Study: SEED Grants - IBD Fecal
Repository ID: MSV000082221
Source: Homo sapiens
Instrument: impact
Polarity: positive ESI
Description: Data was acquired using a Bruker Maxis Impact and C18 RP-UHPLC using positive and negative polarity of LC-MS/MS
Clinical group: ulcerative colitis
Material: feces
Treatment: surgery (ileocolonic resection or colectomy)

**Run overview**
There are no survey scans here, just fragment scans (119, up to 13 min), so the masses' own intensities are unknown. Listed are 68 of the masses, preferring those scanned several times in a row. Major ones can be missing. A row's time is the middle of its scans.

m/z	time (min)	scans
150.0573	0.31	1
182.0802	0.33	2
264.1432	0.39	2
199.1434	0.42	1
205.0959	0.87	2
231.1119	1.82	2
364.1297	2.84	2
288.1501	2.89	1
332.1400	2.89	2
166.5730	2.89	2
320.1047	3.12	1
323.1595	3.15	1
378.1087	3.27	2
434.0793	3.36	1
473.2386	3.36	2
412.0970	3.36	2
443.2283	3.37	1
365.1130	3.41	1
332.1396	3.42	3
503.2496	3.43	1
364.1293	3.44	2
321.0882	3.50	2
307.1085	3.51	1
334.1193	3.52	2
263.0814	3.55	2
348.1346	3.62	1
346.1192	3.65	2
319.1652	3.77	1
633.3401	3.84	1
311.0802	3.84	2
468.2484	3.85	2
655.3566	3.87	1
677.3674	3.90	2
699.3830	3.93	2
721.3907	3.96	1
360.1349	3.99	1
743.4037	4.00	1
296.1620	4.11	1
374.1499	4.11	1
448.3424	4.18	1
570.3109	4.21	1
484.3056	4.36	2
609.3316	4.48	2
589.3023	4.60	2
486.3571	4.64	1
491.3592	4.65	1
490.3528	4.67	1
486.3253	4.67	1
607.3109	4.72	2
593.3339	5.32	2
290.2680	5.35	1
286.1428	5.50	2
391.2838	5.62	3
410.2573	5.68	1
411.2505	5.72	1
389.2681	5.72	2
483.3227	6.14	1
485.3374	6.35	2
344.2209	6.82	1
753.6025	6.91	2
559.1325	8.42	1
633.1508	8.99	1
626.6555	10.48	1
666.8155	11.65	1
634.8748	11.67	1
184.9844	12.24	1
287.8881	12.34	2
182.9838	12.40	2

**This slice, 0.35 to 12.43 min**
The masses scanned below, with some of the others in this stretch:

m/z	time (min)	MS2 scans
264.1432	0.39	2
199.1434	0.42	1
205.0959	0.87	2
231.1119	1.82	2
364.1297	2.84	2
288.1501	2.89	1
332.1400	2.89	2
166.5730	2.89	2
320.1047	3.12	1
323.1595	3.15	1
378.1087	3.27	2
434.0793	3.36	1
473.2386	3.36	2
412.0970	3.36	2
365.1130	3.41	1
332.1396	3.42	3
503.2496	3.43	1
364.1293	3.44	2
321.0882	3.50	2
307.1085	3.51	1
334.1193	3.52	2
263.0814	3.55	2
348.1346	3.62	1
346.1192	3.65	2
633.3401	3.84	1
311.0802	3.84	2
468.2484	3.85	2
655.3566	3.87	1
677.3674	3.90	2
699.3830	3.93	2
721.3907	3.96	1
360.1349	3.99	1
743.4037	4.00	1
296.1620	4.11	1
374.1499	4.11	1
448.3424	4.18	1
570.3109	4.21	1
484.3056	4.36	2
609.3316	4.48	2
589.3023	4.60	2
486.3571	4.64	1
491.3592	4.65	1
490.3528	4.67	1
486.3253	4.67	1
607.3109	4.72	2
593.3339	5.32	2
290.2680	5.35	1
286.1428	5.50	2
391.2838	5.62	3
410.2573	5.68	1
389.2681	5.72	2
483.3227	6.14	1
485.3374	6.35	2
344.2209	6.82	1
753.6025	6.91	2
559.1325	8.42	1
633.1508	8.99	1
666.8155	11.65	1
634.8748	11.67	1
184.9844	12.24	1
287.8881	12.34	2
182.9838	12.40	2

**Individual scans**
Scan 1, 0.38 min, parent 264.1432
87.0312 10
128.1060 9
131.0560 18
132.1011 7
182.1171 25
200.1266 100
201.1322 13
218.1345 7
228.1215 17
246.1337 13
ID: Likely formula C11H21NO6 ([M+H]+, ion C11H22NO6+). Class: Carboxylic acids and derivatives.
Peak assignments:
  128.1060 C7H14NO+ loss of C4H8O5
  132.1011 C6H14NO2+ loss of C5H8O4
  182.1171 C10H16NO2+
  200.1266 C10H18NO3+ loss of CH2O2 + H2O
  228.1215 C11H18NO4+ loss of 2 H2O
  246.1337 C11H20NO5+ loss of H2O
Candidates for C11H21NO6 [M+H]+, with the chance of each:
  CC(C)CC(NCC(=O)C(O)C(O)CO)C(=O)O, p=19%
  CC(C)CC(NCC1(O)OCC(O)C1O)C(=O)O (in silico), p=16%
  not listed, p=65%

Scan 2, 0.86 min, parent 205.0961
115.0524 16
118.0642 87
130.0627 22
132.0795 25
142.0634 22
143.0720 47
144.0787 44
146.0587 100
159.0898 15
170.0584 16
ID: Putatively Tryptophan (C11H12N2O2, [M+H]+): c1[nH]c2ccccc2c1CC(N)C(=O)O.
Peak assignments:
  115.0524 C9H7+ loss of C2H6N2O2
  118.0642 C8H8N+ loss of C3H5NO2
  132.0795 C9H10N+ loss of C2H3NO2
  142.0634 C10H8N+ loss of CH5NO2
  144.0787 C10H10N+ loss of CH3NO2
  146.0587 C9H8NO+ loss of C2H5NO
  159.0898 C10H11N2+ tryptophan immonium
  170.0584 C11H8NO+ loss of H2O + NH3

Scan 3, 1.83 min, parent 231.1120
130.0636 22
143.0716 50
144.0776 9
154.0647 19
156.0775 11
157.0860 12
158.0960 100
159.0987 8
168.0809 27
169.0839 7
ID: Putatively Tetrahydroharman-3-carboxylic acid (C13H14N2O2, [M+H]+): C1c2c([nH]c3ccccc23)C(C)NC1C(=O)O.
Peak assignments:
  130.0636 C9H8N+ indolylmethyl (quinolinium)
  154.0647 C11H8N+ loss of C2H7NO2
  158.0960 C11H12N+ loss of C2H3NO2
  168.0809 C12H10N+ loss of CH5NO2

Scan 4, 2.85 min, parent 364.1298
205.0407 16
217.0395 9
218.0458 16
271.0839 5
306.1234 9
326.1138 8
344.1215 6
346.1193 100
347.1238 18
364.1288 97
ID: Likely formula C17H18FN3O5 ([M+H]+, ion C17H19FN3O5+). Class: Quinolines and derivatives.
Peak assignments:
  205.0407 C10H6FN2O2+ loss of C7H13NO3
  271.0839 C15H12FN2O2+ loss of C2H7NO3
  306.1234 C15H17FN3O3+ loss of C2H2O2
  344.1215 C17H18N3O5+ loss of HF
  346.1193 C17H17FN3O4+ loss of H2O
  364.1288 precursor

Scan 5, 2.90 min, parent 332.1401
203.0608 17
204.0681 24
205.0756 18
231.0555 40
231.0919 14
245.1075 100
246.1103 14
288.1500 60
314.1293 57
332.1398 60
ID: Likely formula C17H18FN3O3 ([M+H]+, ion C17H19FN3O3+). Class: Quinolines and derivatives.
Peak assignments:
  203.0608 C11H8FN2O+ loss of C6H11NO2
  231.0555 C12H8FN2O2+ loss of C5H11NO
  288.1500 C16H19FN3O+ loss of CO2
  314.1293 C17H17FN3O2+ loss of H2O
  332.1398 precursor

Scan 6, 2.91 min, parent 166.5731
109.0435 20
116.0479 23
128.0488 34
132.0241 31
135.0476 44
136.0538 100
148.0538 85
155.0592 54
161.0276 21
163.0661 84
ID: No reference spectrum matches. Formula: undetermined.

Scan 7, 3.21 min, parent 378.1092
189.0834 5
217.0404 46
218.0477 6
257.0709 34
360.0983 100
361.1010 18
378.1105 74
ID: Likely formula C17H16FN3O6 ([M+H]+, ion C17H17FN3O6+). Class: Carboxylic acids and derivatives. This scan alone may not settle the call.
Peak assignments:
  217.0404 C11H6FN2O2+ loss of C6H11NO4
  257.0709 C14H10FN2O2+ loss of C3H7NO4
  360.0983 C17H15FN3O5+ loss of H2O
  378.1105 precursor

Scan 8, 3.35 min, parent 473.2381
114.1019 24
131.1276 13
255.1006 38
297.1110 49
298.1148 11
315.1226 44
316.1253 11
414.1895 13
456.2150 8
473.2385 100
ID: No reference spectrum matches. Tentative formulas, best first: C24H33N4O6+, score 0.39. Low-mass fragments fit 131.1276 C5H15N4+.

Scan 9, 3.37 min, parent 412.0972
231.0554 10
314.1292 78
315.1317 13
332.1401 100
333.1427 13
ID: [M+H]+ of C17H18FN3O6S, probably sulfociprofloxacin, O=C(O)c1cn(C2CC2)c2cc(N3CCN(S(=O)(=O)O)CC3)c(F)cc2c1=O. Class: Quinolines and derivatives.
Peak assignments:
  314.1292 C17H17FN3O2+ loss of H2O4S
  332.1401 C17H19FN3O3+ loss of SO3
Candidates for C17H18FN3O6S [M+H]+, with the chance of each:
  sulfociprofloxacin, O=C(O)c1cn(C2CC2)c2cc(N3CCN(S(=O)(=O)O)CC3)c(F)cc2c1=O, p=77%
  not listed, p=23%

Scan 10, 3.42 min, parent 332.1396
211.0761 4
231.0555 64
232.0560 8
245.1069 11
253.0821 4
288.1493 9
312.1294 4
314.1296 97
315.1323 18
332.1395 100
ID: The ion is C17H19FN3O3+. Class: Quinolines and derivatives.
Peak assignments:
  231.0555 C12H8FN2O2+ loss of C5H11NO
  288.1493 C16H19FN3O+ loss of CO2
  312.1294 C17H18N3O3+ loss of HF
  314.1296 C17H17FN3O2+ loss of H2O
  332.1395 precursor

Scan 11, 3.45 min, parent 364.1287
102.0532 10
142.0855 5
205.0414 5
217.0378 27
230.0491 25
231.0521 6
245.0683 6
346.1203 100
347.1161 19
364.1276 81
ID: Tentative composition C17H19FN3O5+.
Peak assignments:
  102.0532 C4H8NO2+
  142.0855 C7H12NO2+
  346.1203 C17H17FN3O4+ loss of H2O
  364.1276 precursor

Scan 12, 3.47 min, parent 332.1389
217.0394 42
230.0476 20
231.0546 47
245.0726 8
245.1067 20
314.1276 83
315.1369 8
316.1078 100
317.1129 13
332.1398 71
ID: Likely formula C17H18FN3O3 ([M+H]+, ion C17H19FN3O3+). Class: Quinolines and derivatives.
Peak assignments:
  217.0394 C11H6FN2O2+ loss of C6H13NO
  231.0546 C12H8FN2O2+ loss of C5H11NO
  314.1276 C17H17FN3O2+ loss of H2O
  316.1078 C16H15FN3O3+ loss of CH4
  332.1398 precursor

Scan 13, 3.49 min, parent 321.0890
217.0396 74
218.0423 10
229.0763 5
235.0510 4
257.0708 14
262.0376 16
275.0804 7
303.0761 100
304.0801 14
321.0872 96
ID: Likely metal adduct ion.

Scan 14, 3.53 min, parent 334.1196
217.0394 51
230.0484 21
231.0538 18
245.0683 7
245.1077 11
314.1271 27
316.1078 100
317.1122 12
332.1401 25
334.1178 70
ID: Likely formula C16H16FN3O4 ([M+H]+, ion C16H17FN3O4+). Class: Quinolines and derivatives.
Peak assignments:
  245.1077 C14H14FN2O+ loss of C2H3NO3
  316.1078 C16H15FN3O3+ loss of H2O
  334.1178 precursor
Candidates for C16H16FN3O4 [M+H]+, with the chance of each:
  O=CNCCNc1cc2c(cc1F)c(=O)c(C(=O)O)cn2C1CC1 (in silico), p=17%
  CC1COc2c(N3CC(N)C3)c(F)cc3c(=O)c(C(=O)O)cn1c23, p=8%
  not listed, p=75%

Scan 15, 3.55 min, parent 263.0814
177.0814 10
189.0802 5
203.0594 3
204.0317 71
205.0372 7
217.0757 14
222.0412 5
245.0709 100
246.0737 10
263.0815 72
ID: Likely formula C13H11FN2O3 ([M+H]+, ion C13H12FN2O3+).
Peak assignments:
  177.0814 C10H10FN2+ loss of C3H2O3
  189.0802 C11H10FN2+ loss of C2H2O3
  217.0757 C12H10FN2O+ loss of CH2O2
  245.0709 C13H10FN2O2+ loss of H2O
  263.0815 precursor
Candidates for C13H11FN2O3 [M+H]+, with the chance of each:
  Nc1cc2c(cc1F)c(=O)c(C(=O)O)cn2C1CC1, p=38%
  not listed, p=62%

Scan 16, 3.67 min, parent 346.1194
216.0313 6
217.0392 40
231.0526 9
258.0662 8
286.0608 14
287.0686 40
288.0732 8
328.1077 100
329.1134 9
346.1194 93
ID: The ion is C17H17FN3O4+.
Peak assignments:
  286.0608 C14H9FN3O3+ loss of C3H8O
  287.0686 C16H12FO4+ loss of CH5N3
  328.1077 C17H15FN3O3+ loss of H2O
  346.1194 precursor

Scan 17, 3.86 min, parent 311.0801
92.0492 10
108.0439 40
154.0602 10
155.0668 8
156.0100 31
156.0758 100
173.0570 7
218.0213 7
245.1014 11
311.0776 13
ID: [M+H]+ of C12H14N4O4S, probably Sulfadimethoxine, COc1cc(NS(=O)(=O)c2ccc(N)cc2)nc(OC)n1. Class: Benzene and substituted derivatives.
Peak assignments:
  92.0492 C6H6N+
  108.0439 C6H6NO+
  154.0602 C6H8N3O2+ loss of C6H7NO2S
  156.0100 C6H6NO2S+ loss of C6H9N3O2
  156.0758 C6H10N3O2+ loss of C6H5NO2S
  218.0213 C6H8N3O4S+ loss of C6H7N
  245.1014 C12H13N4O2+ loss of H2O2S
  311.0776 precursor
Candidates for C12H14N4O4S [M+H]+, with the chance of each:
  Sulfadimethoxine, COc1cc(NS(=O)(=O)c2ccc(N)cc2)nc(OC)n1, p=79%
  sulphamoprine, COc1cc(OC)nc(NS(=O)(=O)c2ccc(N)cc2)n1, p=9%
  Sulfadoxine, COc1ncnc(NS(=O)(=O)c2ccc(N)cc2)c1OC, p=5%
  not listed, p=7%

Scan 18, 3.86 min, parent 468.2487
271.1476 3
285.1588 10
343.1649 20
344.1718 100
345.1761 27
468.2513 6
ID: Tentative composition C26H34N3O5+. May be an in-source fragment.
Peak assignments:
  285.1588 C17H21N2O2+ loss of C9H13NO3
  468.2513 precursor

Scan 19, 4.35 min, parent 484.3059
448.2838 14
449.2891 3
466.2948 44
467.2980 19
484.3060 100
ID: Likely formula C29H41NO5 ([M+H]+, ion C29H42NO5+).
Peak assignments:
  448.2838 C29H38NO3+ loss of 2 H2O
  466.2948 C29H40NO4+ loss of H2O
  484.3060 precursor
Candidates for C29H41NO5 [M+H]+, with the chance of each:
  CC1CC(=O)C2CC(=O)C3C(C)(CC45OC(=O)CC3(C)C4(C)CCC34CC(C)CC(CN35)O4)C2C1 (in silico), p=13%
  C=C1CC2C(CC(=O)C3C2(C)CC24OC(=O)CC3(C)C2(C)CCC23CC(C)CC(CN24)O3)CC1O, p=6%
  not listed, p=81%

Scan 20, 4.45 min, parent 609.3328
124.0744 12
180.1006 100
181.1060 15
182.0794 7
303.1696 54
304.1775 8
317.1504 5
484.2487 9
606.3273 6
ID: Likely formula C33H44N4O7 ([M+H]+, ion C33H45N4O7+). Class: Tetrapyrroles and derivatives. This scan alone may not settle the call.
Peak assignments:
  124.0744 C7H10NO+
  180.1006 C10H14NO2+
  182.0794 C9H12NO3+
  304.1775 C20H22N3+
  317.1504 C22H21O2+
  484.2487 C31H34NO4+
Candidates for C33H44N4O7 [M+H]+, with the chance of each:
  CCC1=C(C)C(Cc2[nH]c(Cc3[nH]c(CC4NC(=O)C(C)=C4CCO)c(C)c3CCC(=O)O)c(CCC(=O)O)c2C)NC1=O, p=22%
  CC=C1C(=O)NC(Cc2[nH]c(Cc3[nH]c(=CC4NC(=O)C(C)C4CC)c(=CO)c3CCC(=O)O)c(CCC(=O)O)c2C)C1C, p=3%
  CCC1C(=O)NC(Cc2[nH]c(Cc3[nH]c(C=C4NC(=O)C(C)C4CC)c(C)c3CCC(=O)O)c(CCC(=O)O)c2C)C1=CO, p=3%
  not listed, p=72%

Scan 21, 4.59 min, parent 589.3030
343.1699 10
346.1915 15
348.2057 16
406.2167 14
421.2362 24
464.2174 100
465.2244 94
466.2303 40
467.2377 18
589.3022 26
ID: Likely formula C33H40N4O6 ([M+H]+, ion C33H41N4O6+).
Peak assignments:
  346.1915 C22H24N3O+
  348.2057 C22H26N3O+
  465.2244 C28H33O6+ loss of C5H8N4
  589.3022 precursor
Candidates for C33H40N4O6 [M+H]+, with the chance of each:
  CC=C1C(=CC2=NC(=Cc3[nH]c(CC4NC(=O)C(CC)=C4C)c(C)c3CCC(=O)O)C(CCC(=O)O)=C2C)NC(=O)C1C (in silico), p=13%
  not listed, p=87%

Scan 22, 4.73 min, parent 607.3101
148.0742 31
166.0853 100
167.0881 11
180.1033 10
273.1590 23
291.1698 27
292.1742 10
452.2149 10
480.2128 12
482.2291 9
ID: Likely formula C33H42N4O7 ([M+H]+, ion C33H43N4O7+). Class: Tetrapyrroles and derivatives.
Peak assignments:
  148.0742 C9H10NO+
  166.0853 C9H12NO2+
  273.1590 C16H21N2O2+

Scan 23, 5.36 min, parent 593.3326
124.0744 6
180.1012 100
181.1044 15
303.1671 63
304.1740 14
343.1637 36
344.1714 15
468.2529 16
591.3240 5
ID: [M+H]+ of C33H44N4O6; best candidate, uncertain: Urobilinogen, CCC1=C(C)C(Cc2[nH]c(Cc3[nH]c(CC4NC(=O)C(C)=C4CC)c(C)c3CCC(=O)O)c(CCC(=O)O)c2C)NC1=O. Class: Tetrapyrroles and derivatives.
Peak assignments:
  124.0744 C7H10NO+
  180.1012 C10H14NO2+
  303.1671 C17H23N2O3+
  304.1740 C14H26NO6+
  343.1637 C19H23N2O4+
  344.1714 C22H22N3O+
  468.2529 C31H34NO3+
Candidates for C33H44N4O6 [M+H]+, with the chance of each:
  Urobilinogen, CCC1=C(C)C(Cc2[nH]c(Cc3[nH]c(CC4NC(=O)C(C)=C4CC)c(C)c3CCC(=O)O)c(CCC(=O)O)c2C)NC1=O, p=65%
  CCC1=C(C)C(Cc2[nH]c(Cc3[nH]c(CC4NC(=O)C(CC)=C4C)c(C)c3CCC(=O)O)c(CCC(=O)O)c2C)NC1=O, p=6%
  not listed, p=29%

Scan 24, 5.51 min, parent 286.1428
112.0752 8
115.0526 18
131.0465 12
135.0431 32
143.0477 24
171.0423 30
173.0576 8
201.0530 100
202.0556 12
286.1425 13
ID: C17H19NO3, seen as [M+H]+. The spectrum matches Piperine, c1c(C=CC=CC(=O)N2CCCCC2)ccc2c1OCO2 (MSI level 2). Class: Alkaloids and derivatives.
Peak assignments:
  112.0752 C6H10NO+ loss of C11H10O2
  115.0526 C9H7+ loss of C8H13NO3
  135.0431 C8H7O2+ loss of C9H13NO
  143.0477 C10H7O+ loss of C7H13NO2
  171.0423 C11H7O2+ loss of C6H13NO
  173.0576 C11H9O2+ loss of C6H11NO
  201.0530 C12H9O3+ loss of C5H11N
  286.1425 precursor

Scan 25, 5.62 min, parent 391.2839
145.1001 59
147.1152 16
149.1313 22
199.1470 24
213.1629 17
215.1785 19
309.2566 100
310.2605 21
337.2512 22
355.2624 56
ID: [M+H]+, C24H38O4, C12CCC3C(CC(=O)C4(C)C(C(C)CCC(=O)O)CCC34)C1(C)CCC(O)C2, 12-Ketolithocholic acid [level 2].
Peak assignments:
  145.1001 C11H13+
  147.1152 C11H15+
  149.1313 C11H17+
  199.1470 C15H19+ loss of C9H20O4
  213.1629 C16H21+ loss of C8H18O4
  215.1785 C16H23+ loss of C8H16O4
  309.2566 C23H33+
  337.2512 C24H33O+ loss of 3 H2O
  355.2624 C24H35O2+ loss of 2 H2O

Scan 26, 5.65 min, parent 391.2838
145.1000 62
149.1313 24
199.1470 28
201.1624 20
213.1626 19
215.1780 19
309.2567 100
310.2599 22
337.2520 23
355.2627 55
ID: Putatively 12-Ketolithocholic acid (C24H38O4, [M+H]+): CC(CCC(=O)O)C1CCC2C3CCC4CC(O)CCC4(C)C3CC(=O)C12C.
Peak assignments:
  145.1000 C11H13+
  149.1313 C11H17+
  199.1470 C15H19+ loss of C9H20O4
  201.1624 C15H21+ loss of C9H18O4
  213.1626 C16H21+ loss of C8H18O4
  215.1780 C16H23+ loss of C8H16O4
  309.2567 C23H33+
  337.2520 C24H33O+ loss of 3 H2O
  355.2627 C24H35O2+ loss of 2 H2O

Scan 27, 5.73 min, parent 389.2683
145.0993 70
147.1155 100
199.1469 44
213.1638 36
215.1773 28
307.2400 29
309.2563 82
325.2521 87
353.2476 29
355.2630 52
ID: The ion is C24H37O4+. Class: Steroids and steroid derivatives.
Peak assignments:
  145.0993 C11H13+
  147.1155 C11H15+
  199.1469 C15H19+ loss of C9H18O4
  213.1638 C16H21+ loss of C8H16O4
  215.1773 C16H23+ loss of C8H14O4
  307.2400 C23H31+
  309.2563 C23H33+ loss of CH4O4
  325.2521 C23H33O+ loss of CH2O2 + H2O
  353.2476 C24H33O2+ loss of 2 H2O

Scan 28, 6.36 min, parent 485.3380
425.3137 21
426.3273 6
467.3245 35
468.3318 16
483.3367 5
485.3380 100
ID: Tentative composition C29H45N2O4+.
Peak assignments:
  425.3137 C27H41N2O2+ loss of C2H4O2
  467.3245 C29H43N2O3+ loss of H2O
  485.3380 precursor

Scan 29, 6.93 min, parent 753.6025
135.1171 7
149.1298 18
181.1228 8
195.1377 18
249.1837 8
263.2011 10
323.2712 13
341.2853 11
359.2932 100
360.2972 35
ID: The ion is C48H81O6+. Class: Steroids and steroid derivatives.
Peak assignments:
  135.1171 C10H15+
  195.1377 C12H19O2+
  249.1837 C16H25O2+
  323.2712 C24H35+
  359.2932 C24H39O2+

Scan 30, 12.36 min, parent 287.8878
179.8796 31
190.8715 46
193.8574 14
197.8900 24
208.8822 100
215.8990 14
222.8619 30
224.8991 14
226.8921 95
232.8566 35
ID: Likely inorganic or metal-containing ion.

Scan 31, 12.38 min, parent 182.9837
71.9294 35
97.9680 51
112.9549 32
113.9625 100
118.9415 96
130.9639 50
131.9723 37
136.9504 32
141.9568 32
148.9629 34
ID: Likely inorganic or metal-containing ion.

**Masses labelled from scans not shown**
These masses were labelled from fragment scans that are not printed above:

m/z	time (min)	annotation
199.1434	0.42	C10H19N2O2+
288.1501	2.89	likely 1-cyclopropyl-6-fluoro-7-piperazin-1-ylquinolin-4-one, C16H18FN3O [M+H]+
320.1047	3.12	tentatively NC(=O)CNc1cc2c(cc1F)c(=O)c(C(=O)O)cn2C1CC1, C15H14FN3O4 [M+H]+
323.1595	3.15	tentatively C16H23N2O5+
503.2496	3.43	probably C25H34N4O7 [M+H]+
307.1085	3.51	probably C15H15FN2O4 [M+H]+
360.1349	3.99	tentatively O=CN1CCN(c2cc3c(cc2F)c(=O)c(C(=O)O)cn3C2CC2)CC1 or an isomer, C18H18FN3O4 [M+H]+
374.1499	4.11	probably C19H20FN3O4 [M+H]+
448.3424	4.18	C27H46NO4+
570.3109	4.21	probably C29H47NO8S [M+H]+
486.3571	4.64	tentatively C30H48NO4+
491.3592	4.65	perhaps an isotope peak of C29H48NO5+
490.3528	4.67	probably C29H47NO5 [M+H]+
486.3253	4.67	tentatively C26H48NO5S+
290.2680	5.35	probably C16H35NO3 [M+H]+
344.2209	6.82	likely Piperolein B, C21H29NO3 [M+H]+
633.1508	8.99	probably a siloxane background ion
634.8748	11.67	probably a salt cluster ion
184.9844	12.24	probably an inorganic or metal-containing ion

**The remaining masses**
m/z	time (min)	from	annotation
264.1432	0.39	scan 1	probably C11H21NO6 [M+H]+
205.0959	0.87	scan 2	putatively Tryptophan, C11H12N2O2 [M+H]+
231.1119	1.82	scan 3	putatively Tetrahydroharman-3-carboxylic acid, C13H14N2O2 [M+H]+
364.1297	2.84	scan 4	probably C17H18FN3O5 [M+H]+
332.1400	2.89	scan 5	probably C17H18FN3O3 [M+H]+
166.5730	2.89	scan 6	unknown
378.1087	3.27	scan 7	probably C17H16FN3O6 [M+H]+
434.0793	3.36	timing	probably [M+Na]+ of the molecule that gives 412.0970 (likely sulfociprofloxacin)
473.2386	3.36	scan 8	unknown
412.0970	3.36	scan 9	likely sulfociprofloxacin, C17H18FN3O6S [M+H]+
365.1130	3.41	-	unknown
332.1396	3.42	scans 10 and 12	probably C17H18FN3O3 [M+H]+
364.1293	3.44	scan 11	tentatively C17H19FN3O5+
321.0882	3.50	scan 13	probably a metal adduct ion
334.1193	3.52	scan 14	probably C16H16FN3O4 [M+H]+
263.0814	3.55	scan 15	probably C13H11FN2O3 [M+H]+
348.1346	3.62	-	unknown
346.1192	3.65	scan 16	C17H17FN3O4+
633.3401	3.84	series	probably an ethoxylated polymer, in a series 44.026 Da apart in neutral mass
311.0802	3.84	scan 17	likely Sulfadimethoxine, C12H14N4O4S [M+H]+, often an added standard
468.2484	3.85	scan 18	tentatively C26H34N3O5+
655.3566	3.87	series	probably an ethoxylated polymer, in a series 44.026 Da apart in neutral mass
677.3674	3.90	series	probably an ethoxylated polymer, in a series 44.026 Da apart in neutral mass
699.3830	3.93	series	probably an ethoxylated polymer, in a series 44.026 Da apart in neutral mass
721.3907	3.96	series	probably an ethoxylated polymer, in a series 44.026 Da apart in neutral mass
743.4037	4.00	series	probably an ethoxylated polymer, in a series 44.026 Da apart in neutral mass
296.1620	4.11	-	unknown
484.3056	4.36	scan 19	probably C29H41NO5 [M+H]+
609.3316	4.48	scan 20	probably C33H44N4O7 [M+H]+
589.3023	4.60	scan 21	probably C33H40N4O6 [M+H]+
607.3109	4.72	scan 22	probably C33H42N4O7 [M+H]+
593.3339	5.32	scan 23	tentatively Urobilinogen, C33H44N4O6 [M+H]+
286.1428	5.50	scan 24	putatively Piperine, C17H19NO3 [M+H]+
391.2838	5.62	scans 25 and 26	putatively 12-Ketolithocholic acid, C24H38O4 [M+H]+
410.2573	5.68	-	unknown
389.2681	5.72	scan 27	C24H37O4+
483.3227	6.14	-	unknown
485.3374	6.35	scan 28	tentatively C29H45N2O4+
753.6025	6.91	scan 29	C48H81O6+
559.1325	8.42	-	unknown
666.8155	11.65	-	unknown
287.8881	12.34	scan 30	probably an inorganic or metal-containing ion
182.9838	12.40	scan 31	probably an inorganic or metal-containing ion

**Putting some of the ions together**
- At 3.36 min, 2 masses probably come from one molecule, likely sulfociprofloxacin (C17H18FN3O6S): 412.0970 [M+H]+ and 434.0793 [M+Na]+.